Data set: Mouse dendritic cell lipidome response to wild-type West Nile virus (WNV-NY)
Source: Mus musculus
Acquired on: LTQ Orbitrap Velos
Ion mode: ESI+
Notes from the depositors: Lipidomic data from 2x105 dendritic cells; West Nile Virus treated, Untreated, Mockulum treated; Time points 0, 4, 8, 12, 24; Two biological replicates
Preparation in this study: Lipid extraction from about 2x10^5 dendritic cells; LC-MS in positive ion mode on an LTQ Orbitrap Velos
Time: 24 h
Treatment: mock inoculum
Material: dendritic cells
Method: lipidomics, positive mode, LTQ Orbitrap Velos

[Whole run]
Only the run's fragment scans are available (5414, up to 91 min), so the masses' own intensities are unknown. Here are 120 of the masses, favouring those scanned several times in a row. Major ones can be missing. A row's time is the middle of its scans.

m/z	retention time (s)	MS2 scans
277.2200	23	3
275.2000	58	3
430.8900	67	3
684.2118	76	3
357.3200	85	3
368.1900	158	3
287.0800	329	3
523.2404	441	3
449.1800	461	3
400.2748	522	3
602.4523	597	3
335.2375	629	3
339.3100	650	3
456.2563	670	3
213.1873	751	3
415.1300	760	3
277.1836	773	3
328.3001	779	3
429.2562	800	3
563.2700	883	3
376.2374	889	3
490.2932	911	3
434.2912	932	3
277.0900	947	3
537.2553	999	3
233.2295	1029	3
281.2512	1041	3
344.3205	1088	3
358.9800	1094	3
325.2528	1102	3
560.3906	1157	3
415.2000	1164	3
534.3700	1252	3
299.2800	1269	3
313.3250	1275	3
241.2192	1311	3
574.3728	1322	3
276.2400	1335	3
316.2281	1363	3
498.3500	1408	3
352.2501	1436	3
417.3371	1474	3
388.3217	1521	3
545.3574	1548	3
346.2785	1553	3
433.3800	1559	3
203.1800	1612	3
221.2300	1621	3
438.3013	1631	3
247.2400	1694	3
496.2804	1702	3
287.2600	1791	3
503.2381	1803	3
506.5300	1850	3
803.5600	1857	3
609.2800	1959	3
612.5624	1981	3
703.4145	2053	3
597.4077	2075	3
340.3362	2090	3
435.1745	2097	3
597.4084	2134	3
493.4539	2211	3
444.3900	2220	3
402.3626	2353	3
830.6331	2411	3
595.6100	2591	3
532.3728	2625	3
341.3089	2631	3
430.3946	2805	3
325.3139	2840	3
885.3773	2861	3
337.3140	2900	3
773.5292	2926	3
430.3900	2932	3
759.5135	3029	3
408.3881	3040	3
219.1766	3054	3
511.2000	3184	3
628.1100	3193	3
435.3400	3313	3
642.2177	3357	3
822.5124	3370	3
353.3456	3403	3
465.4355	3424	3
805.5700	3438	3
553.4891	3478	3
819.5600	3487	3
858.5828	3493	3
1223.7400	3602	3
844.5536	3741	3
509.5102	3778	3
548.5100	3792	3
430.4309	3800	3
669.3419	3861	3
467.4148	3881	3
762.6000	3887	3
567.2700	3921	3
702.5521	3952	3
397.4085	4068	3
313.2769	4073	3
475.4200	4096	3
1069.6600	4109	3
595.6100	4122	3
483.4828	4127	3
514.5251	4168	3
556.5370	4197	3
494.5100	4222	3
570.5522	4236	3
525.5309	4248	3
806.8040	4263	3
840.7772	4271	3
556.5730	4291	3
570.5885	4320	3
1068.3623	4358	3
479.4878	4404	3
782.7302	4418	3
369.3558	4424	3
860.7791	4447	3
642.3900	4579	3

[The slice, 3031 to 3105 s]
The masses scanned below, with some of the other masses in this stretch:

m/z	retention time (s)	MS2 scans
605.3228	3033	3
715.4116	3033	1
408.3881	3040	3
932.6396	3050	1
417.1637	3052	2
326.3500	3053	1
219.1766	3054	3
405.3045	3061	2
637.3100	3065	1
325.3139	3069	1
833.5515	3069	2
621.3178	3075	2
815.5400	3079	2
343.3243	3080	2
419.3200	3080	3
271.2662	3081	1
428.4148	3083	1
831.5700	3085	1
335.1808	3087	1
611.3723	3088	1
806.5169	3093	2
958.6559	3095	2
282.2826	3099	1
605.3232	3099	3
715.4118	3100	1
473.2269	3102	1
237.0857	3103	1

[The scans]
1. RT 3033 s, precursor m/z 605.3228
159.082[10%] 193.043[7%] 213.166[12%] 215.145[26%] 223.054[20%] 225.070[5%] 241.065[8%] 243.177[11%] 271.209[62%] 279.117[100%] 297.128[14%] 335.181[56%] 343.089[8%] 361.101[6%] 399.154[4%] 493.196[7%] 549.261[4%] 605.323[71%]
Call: Bis (2,4-di-tert-butylphenyl) pentaerythritol diphosphite, CC(C)(C)c1ccc(OP2OCC3(CO2)COP(Oc2ccc(C(C)(C)C)cc2C(C)(C)C)OC3)c(C(C)(C)C)c1 or a close isomer (C33H50O6P2, [M+H]+).
Structure candidates for C33H50O6P2 [M+H]+, most likely first: 41% Bis (2,4-di-tert-butylphenyl) pentaerythritol diphosphite, CC(C)(C)c1ccc(OP2OCC3(CO2)COP(Oc2ccc(C(C)(C)C)cc2C(C)(C)C)OC3)c(C(C)(C)C)c1; 59% none of these
Peak formulas, by exact mass: 605.323: C33H51O6P2+ (precursor); 549.261: C29H43O6P2+ (loss of C4H8); 493.196: C25H35O6P2+; 399.154: C19H29O5P2+; 361.101: C15H23O6P2+; 343.089: C15H21O5P2+; 335.181: C19H28O3P+; 279.117: C15H20O3P+; 271.209: C19H27O+; 243.177: C17H23O+; 225.070: C11H14O3P+; 223.054: C11H12O3P+; 215.145: C15H19O+; 213.166: C16H21+; 159.082: C11H11O+

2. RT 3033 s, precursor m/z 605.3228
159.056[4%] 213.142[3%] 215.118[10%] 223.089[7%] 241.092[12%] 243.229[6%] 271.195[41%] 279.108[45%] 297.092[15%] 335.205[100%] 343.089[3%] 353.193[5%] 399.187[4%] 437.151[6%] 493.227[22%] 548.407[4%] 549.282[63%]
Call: Ion formula C33H51O6P2+; adduct and structure open. A better scan would help confirm this.

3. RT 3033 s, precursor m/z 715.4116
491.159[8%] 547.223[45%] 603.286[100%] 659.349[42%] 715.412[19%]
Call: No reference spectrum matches. Ranked ion formulas (unconfirmed): C40H59O11+ 0.62. If right, neutral C40H58O11, [M+H]+. Under C40H59O11+: assigned product ions: 659.349 C36H51O11+, 603.286 C32H43O11+, 547.223 C28H35O11+, 491.159 C24H27O11+. Precursor loses C4H8 to 659.349.

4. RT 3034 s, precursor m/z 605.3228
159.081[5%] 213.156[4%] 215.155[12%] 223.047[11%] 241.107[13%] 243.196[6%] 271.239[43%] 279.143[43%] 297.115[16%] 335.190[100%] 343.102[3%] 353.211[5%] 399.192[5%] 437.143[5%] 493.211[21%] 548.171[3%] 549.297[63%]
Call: Ion formula C33H51O6P2+; adduct and structure open. A better scan would help confirm this.

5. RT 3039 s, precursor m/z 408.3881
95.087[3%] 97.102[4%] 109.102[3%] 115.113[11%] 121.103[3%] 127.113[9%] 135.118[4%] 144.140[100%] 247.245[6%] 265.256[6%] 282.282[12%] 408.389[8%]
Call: Ion formula C26H50NO2+; adduct and structure open.
Peak formulas, by exact mass: 408.389: C26H50NO2+ (precursor); 282.282: C18H36NO+; 265.256: C18H33O+; 247.245: C18H31+; 144.140: C8H18NO+; 127.113: C8H15O+; 115.113: C7H15O+

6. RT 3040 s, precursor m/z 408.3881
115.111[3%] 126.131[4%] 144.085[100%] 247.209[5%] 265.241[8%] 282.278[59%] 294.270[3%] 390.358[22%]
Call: Ion formula C26H50NO2+; adduct and structure open. A better scan would help confirm this. Much of the strong signal is not assigned to this ion.

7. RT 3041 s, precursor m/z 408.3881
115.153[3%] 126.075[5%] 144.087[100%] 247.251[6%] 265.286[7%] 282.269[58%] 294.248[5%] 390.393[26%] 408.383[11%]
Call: Ion formula C26H50NO2+; adduct and structure open. A better scan would help confirm this. Much of the strong signal is not assigned to this ion.

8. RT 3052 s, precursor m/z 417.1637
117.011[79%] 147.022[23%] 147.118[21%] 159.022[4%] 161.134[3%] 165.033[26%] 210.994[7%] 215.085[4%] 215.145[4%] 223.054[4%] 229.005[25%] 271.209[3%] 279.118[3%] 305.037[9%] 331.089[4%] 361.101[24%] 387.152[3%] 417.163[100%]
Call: Tentatively CC(C)(C)c1ccc(OP2OCC3(COP(O)OC3)CO2)c(C(C)(C)C)c1 or a related isomer (C19H30O6P2, [M+H]+).
Structure candidates for C19H30O6P2 [M+H]+, most likely first: 35% CC(C)(C)c1ccc(OP2OCC3(COP(O)OC3)CO2)c(C(C)(C)C)c1; 3% CC(C)(C)c1cccc(C(C)(C)C)c1OP1OCC2(COP(O)OC2)CO1 (in silico); 62% none of these
Peak formulas, by exact mass: 417.163: C19H31O6P2+ (precursor); 361.101: C15H23O6P2+ (loss of C4H8); 331.089: C14H21O5P2+ (loss of C5H10O); 305.037: C11H15O6P2+; 279.118: C15H20O3P+; 229.005: C5H11O6P2+; 223.054: C11H12O3P+; 215.145: C15H19O+; 215.085: C10H16O3P+; 210.994: C5H9O5P2+; 159.022: C6H8O3P+; 147.118: C11H15+; 147.022: C5H8O3P+

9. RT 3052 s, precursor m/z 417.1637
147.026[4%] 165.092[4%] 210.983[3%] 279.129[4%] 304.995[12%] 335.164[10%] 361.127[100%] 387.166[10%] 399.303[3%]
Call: Ion formula C19H31O6P2+; adduct and structure open. A better scan would help confirm this. Much of the strong signal is not assigned to this ion.

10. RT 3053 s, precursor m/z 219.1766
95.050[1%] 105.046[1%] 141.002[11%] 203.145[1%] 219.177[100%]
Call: Best ion formula, uncertain: C15H23O+.

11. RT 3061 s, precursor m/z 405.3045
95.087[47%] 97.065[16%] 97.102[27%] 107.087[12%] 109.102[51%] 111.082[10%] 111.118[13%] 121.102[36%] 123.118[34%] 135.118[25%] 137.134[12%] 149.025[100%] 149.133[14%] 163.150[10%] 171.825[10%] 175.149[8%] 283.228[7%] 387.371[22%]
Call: C25H41O4+; most likely C25H40O4 as [M+H]+. No structure assigned.
Peak formulas, by exact mass: 163.150: C12H19+; 149.025: C8H5O3+; 137.134: C10H17+; 135.118: C10H15+; 123.118: C9H15+; 121.102: C9H13+; 111.118: C8H15+; 111.082: C7H11O+; 109.102: C8H13+; 107.087: C8H11+; 97.102: C7H13+; 97.065: C6H9O+; 95.087: C7H11+

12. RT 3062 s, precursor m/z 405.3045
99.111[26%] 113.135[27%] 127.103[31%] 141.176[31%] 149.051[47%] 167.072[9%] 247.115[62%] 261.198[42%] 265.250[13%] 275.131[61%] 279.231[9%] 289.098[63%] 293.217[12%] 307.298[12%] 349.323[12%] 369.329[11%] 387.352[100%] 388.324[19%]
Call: Ion formula C25H41O4+; adduct and structure open. A better scan would help confirm this. Much of the strong signal is not assigned to this ion.

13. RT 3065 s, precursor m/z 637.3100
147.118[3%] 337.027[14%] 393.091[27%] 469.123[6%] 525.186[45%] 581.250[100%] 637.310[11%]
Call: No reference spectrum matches. Ranked ion formulas (unconfirmed): C27H50NaO15+ 0.68. If right, neutral C27H50O15, [M+Na]+. Under C27H50NaO15+: fragments: 581.250 C23H42NaO15+, 525.186 C19H34NaO15+, 469.123 C15H26NaO15+, 393.091 C11H21O15+. Precursor loses C4H8 to 581.250.

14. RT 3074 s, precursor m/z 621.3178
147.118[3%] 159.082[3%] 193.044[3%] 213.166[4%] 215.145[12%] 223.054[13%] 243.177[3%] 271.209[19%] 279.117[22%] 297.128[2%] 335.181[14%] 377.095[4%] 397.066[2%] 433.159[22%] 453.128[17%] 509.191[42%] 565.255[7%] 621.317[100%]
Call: C33H51O7P2+; most likely C33H50O7P2 as [M+H]+. No structure assigned. Class: Benzene and substituted derivatives.
Peak formulas, by exact mass: 621.317: C33H51O7P2+ (precursor); 565.255: C29H43O7P2+ (loss of C4H8); 509.191: C25H35O7P2+; 453.128: C21H27O7P2+; 433.159: C19H31O7P2+; 397.066: C17H19O7P2+; 377.095: C15H23O7P2+; 335.181: C19H28O3P+; 279.117: C15H20O3P+; 271.209: C19H27O+; 243.177: C17H23O+; 223.054: C11H12O3P+; 215.145: C15H19O+; 213.166: C16H21+; 159.082: C11H11O+; 147.118: C11H15+

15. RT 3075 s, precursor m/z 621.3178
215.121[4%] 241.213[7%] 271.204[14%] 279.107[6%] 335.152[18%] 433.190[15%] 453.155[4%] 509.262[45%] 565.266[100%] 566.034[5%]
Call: Ion formula C33H51O7P2+; adduct and structure open. A better scan would help confirm this.

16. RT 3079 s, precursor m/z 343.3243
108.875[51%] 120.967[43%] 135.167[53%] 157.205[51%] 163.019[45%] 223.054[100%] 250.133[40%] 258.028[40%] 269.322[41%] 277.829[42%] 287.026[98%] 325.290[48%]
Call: Best ion formula, uncertain: C21H43O3+. A better scan would help confirm this.

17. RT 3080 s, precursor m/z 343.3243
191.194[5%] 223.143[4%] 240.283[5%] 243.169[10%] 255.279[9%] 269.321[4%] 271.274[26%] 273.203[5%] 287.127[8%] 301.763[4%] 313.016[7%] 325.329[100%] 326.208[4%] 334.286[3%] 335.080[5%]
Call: Best ion formula, uncertain: C21H43O3+. A better scan would help confirm this. Much of the strong signal is not assigned to this ion.

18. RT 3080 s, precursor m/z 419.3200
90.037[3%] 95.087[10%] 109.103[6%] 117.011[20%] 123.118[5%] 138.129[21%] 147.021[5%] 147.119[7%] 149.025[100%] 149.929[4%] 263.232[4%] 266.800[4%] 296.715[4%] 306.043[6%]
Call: Best ion formula, uncertain: C26H43O4+. Class: Benzene and substituted derivatives.
Peak formulas, by exact mass: 149.025: C8H5O3+; 147.119: C11H15+; 123.118: C9H15+; 109.103: C8H13+; 95.087: C7H11+

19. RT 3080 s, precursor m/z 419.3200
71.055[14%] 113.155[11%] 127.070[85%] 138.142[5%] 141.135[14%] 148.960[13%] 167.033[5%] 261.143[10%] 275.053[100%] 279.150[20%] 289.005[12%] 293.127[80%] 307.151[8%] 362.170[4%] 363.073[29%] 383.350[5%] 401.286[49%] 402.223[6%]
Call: Best ion formula, uncertain: C26H43O4+. A better scan would help confirm this. Much of the strong signal is not assigned to this ion.

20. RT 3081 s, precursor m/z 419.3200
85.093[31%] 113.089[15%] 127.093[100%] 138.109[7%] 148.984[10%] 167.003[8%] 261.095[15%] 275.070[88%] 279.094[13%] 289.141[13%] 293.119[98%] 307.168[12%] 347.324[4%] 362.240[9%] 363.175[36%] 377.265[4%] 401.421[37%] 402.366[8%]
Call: Best ion formula, uncertain: C26H43O4+. A better scan would help confirm this. Much of the strong signal is not assigned to this ion.

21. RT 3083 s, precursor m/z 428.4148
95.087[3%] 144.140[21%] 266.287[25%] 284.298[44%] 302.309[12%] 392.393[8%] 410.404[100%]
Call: Tentatively the lipid Cer 26:0;O2 (C26H53NO3, [M+H]+).
Peak formulas, by exact mass: 410.404: C26H52NO2+ (loss of H2O); 392.393: C26H50NO+ (loss of 2 H2O); 302.309: C18H40NO2+; 284.298: C18H38NO+; 266.287: C18H36N+; 144.140: C8H18NO+

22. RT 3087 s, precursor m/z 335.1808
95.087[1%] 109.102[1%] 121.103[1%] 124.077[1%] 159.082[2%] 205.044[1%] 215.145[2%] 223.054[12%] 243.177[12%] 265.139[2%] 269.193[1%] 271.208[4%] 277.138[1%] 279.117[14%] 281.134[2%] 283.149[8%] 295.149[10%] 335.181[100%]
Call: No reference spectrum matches. Ranked ion formulas (unconfirmed): C20H28ClO2+ 0.12. Small ions: 121.103 C9H13+, 109.102 C8H13+, 95.087 C7H11+.

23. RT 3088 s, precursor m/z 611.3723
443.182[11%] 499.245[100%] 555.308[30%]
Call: Best ion formula, uncertain: C40H52O3P+.
Structure candidates for C40H51O3P [M+H]+, most likely first: 10% CC(C)(C)c1ccc(OP(Oc2ccc(-c3ccccc3)cc2)Oc2ccc(C(C)(C)C)cc2C(C)(C)C)c(C(C)(C)C)c1 (in silico); 90% none of these
Peak formulas, by exact mass: 555.308: C36H44O3P+ (loss of C4H8); 499.245: C32H36O3P+; 443.182: C28H28O3P+

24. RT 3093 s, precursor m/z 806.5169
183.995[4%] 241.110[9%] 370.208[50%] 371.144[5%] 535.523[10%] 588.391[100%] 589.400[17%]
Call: C48H69N3NaO6+; most likely C48H69N3O6 as [M+Na]+. No structure assigned. A better scan would help confirm this.
Peak formulas, by exact mass: 589.400: C41H51NO2+•; 241.110: C12H17O5+

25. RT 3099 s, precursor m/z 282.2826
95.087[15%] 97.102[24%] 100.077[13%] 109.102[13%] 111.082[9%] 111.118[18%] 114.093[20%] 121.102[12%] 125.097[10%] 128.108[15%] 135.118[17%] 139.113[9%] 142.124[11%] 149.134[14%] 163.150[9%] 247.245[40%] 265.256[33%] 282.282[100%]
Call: Tentatively the lipid FA 18:1 amide (C18H35NO, [M+H]+).
Peak formulas, by exact mass: 282.282: C18H36NO+ (precursor); 265.256: C18H33O+ (loss of NH3); 247.245: C18H31+ (loss of H2O + NH3); 149.134: C11H17+; 142.124: C8H16NO+; 139.113: C9H15O+; 135.118: C10H15+; 128.108: C7H14NO+; 125.097: C8H13O+; 121.102: C9H13+; 114.093: C6H12NO+; 111.118: C8H15+; 111.082: C7H11O+; 109.102: C8H13+; 100.077: C5H10NO+; 97.102: C7H13+; 95.087: C7H11+

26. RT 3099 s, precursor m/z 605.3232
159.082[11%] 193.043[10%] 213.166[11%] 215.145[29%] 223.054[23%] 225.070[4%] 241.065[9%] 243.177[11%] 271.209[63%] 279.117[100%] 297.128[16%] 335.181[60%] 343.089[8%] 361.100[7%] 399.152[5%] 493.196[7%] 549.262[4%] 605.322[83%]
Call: Bis (2,4-di-tert-butylphenyl) pentaerythritol diphosphite, CC(C)(C)c1ccc(OP2OCC3(CO2)COP(Oc2ccc(C(C)(C)C)cc2C(C)(C)C)OC3)c(C(C)(C)C)c1 or a close isomer (C33H50O6P2, [M+H]+). Class: Benzene and substituted derivatives.
Structure candidates for C33H50O6P2 [M+H]+, most likely first: 41% Bis (2,4-di-tert-butylphenyl) pentaerythritol diphosphite, CC(C)(C)c1ccc(OP2OCC3(CO2)COP(Oc2ccc(C(C)(C)C)cc2C(C)(C)C)OC3)c(C(C)(C)C)c1; 59% none of these
Peak formulas, by exact mass: 605.322: C33H51O6P2+ (precursor); 549.262: C29H43O6P2+ (loss of C4H8); 493.196: C25H35O6P2+; 399.152: C19H29O5P2+; 361.100: C15H23O6P2+; 343.089: C15H21O5P2+; 335.181: C19H28O3P+; 279.117: C15H20O3P+; 271.209: C19H27O+; 243.177: C17H23O+; 225.070: C11H14O3P+; 223.054: C11H12O3P+; 215.145: C15H19O+; 213.166: C16H21+; 159.082: C11H11O+

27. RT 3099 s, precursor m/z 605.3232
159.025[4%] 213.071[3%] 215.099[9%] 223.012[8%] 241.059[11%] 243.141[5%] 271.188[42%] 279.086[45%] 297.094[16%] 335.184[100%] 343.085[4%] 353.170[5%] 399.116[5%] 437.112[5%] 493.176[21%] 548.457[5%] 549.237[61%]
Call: Ion formula C33H51O6P2+; adduct and structure open. A better scan would help confirm this.

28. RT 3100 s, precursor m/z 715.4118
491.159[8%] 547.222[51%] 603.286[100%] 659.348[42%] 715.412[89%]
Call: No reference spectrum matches. Ranked ion formulas (unconfirmed): C40H59O11+ 0.67. If right, neutral C40H58O11, [M+H]+. Under C40H59O11+: assigned product ions: 659.348 C36H51O11+, 603.286 C32H43O11+, 547.222 C28H35O11+, 491.159 C24H27O11+.

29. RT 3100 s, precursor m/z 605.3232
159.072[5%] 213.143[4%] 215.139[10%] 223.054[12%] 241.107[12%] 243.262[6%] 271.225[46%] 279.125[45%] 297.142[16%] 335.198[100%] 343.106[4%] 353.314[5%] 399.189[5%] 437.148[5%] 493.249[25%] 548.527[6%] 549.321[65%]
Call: Ion formula C33H51O6P2+; adduct and structure open. A better scan would help confirm this.

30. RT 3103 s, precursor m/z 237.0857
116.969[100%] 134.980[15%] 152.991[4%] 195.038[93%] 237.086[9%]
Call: Reads as calcium adduct ion (CaC8H21O3S+).

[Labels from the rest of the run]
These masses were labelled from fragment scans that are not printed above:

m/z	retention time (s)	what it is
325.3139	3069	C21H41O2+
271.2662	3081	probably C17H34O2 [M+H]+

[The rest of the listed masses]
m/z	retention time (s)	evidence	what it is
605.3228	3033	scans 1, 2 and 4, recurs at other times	Bis (2,4-di-tert-butylphenyl) pentaerythritol diphosphite or an isomer, C33H50O6P2 [M+H]+, usually a lab contaminant (perhaps background, or a peak's tail)
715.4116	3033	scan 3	unassigned
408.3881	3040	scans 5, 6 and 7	C26H50NO2+
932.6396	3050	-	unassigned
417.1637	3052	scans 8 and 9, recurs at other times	tentatively CC(C)(C)c1ccc(OP2OCC3(COP(O)OC3)CO2)c(C(C)(C)C)c1 or an isomer, C19H30O6P2 [M+H]+, usually a lab contaminant (perhaps background, or a peak's tail)
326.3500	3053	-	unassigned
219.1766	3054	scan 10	tentatively C15H23O+
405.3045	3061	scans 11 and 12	probably C25H40O4 [M+H]+
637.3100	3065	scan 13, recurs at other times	unassigned (perhaps background, or a peak's tail)
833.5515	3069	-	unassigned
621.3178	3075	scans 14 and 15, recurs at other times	probably C33H50O7P2 [M+H]+ (perhaps background, or a peak's tail)
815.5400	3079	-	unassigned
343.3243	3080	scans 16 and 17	tentatively C21H43O3+
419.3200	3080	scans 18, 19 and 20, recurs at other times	tentatively C26H43O4+ (perhaps background, or a peak's tail)
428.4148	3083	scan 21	tentatively Cer 26:0;O2, C26H53NO3 [M+H]+
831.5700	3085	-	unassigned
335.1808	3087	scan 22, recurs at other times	unassigned (perhaps background, or a peak's tail)
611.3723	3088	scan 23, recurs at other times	tentatively C40H52O3P+ (perhaps background, or a peak's tail)
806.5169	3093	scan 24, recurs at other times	probably C48H69N3O6 [M+Na]+ (perhaps background, or a peak's tail)
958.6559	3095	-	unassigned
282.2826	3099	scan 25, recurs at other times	tentatively FA 18:1 amide, C18H35NO [M+H]+, usually a lab contaminant (perhaps background, or a peak's tail)
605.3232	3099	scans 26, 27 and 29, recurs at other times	Bis (2,4-di-tert-butylphenyl) pentaerythritol diphosphite or an isomer, C33H50O6P2 [M+H]+, usually a lab contaminant (perhaps background, or a peak's tail)
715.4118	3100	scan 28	unassigned
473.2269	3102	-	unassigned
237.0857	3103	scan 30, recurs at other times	probably a calcium adduct ion (perhaps background, or a peak's tail)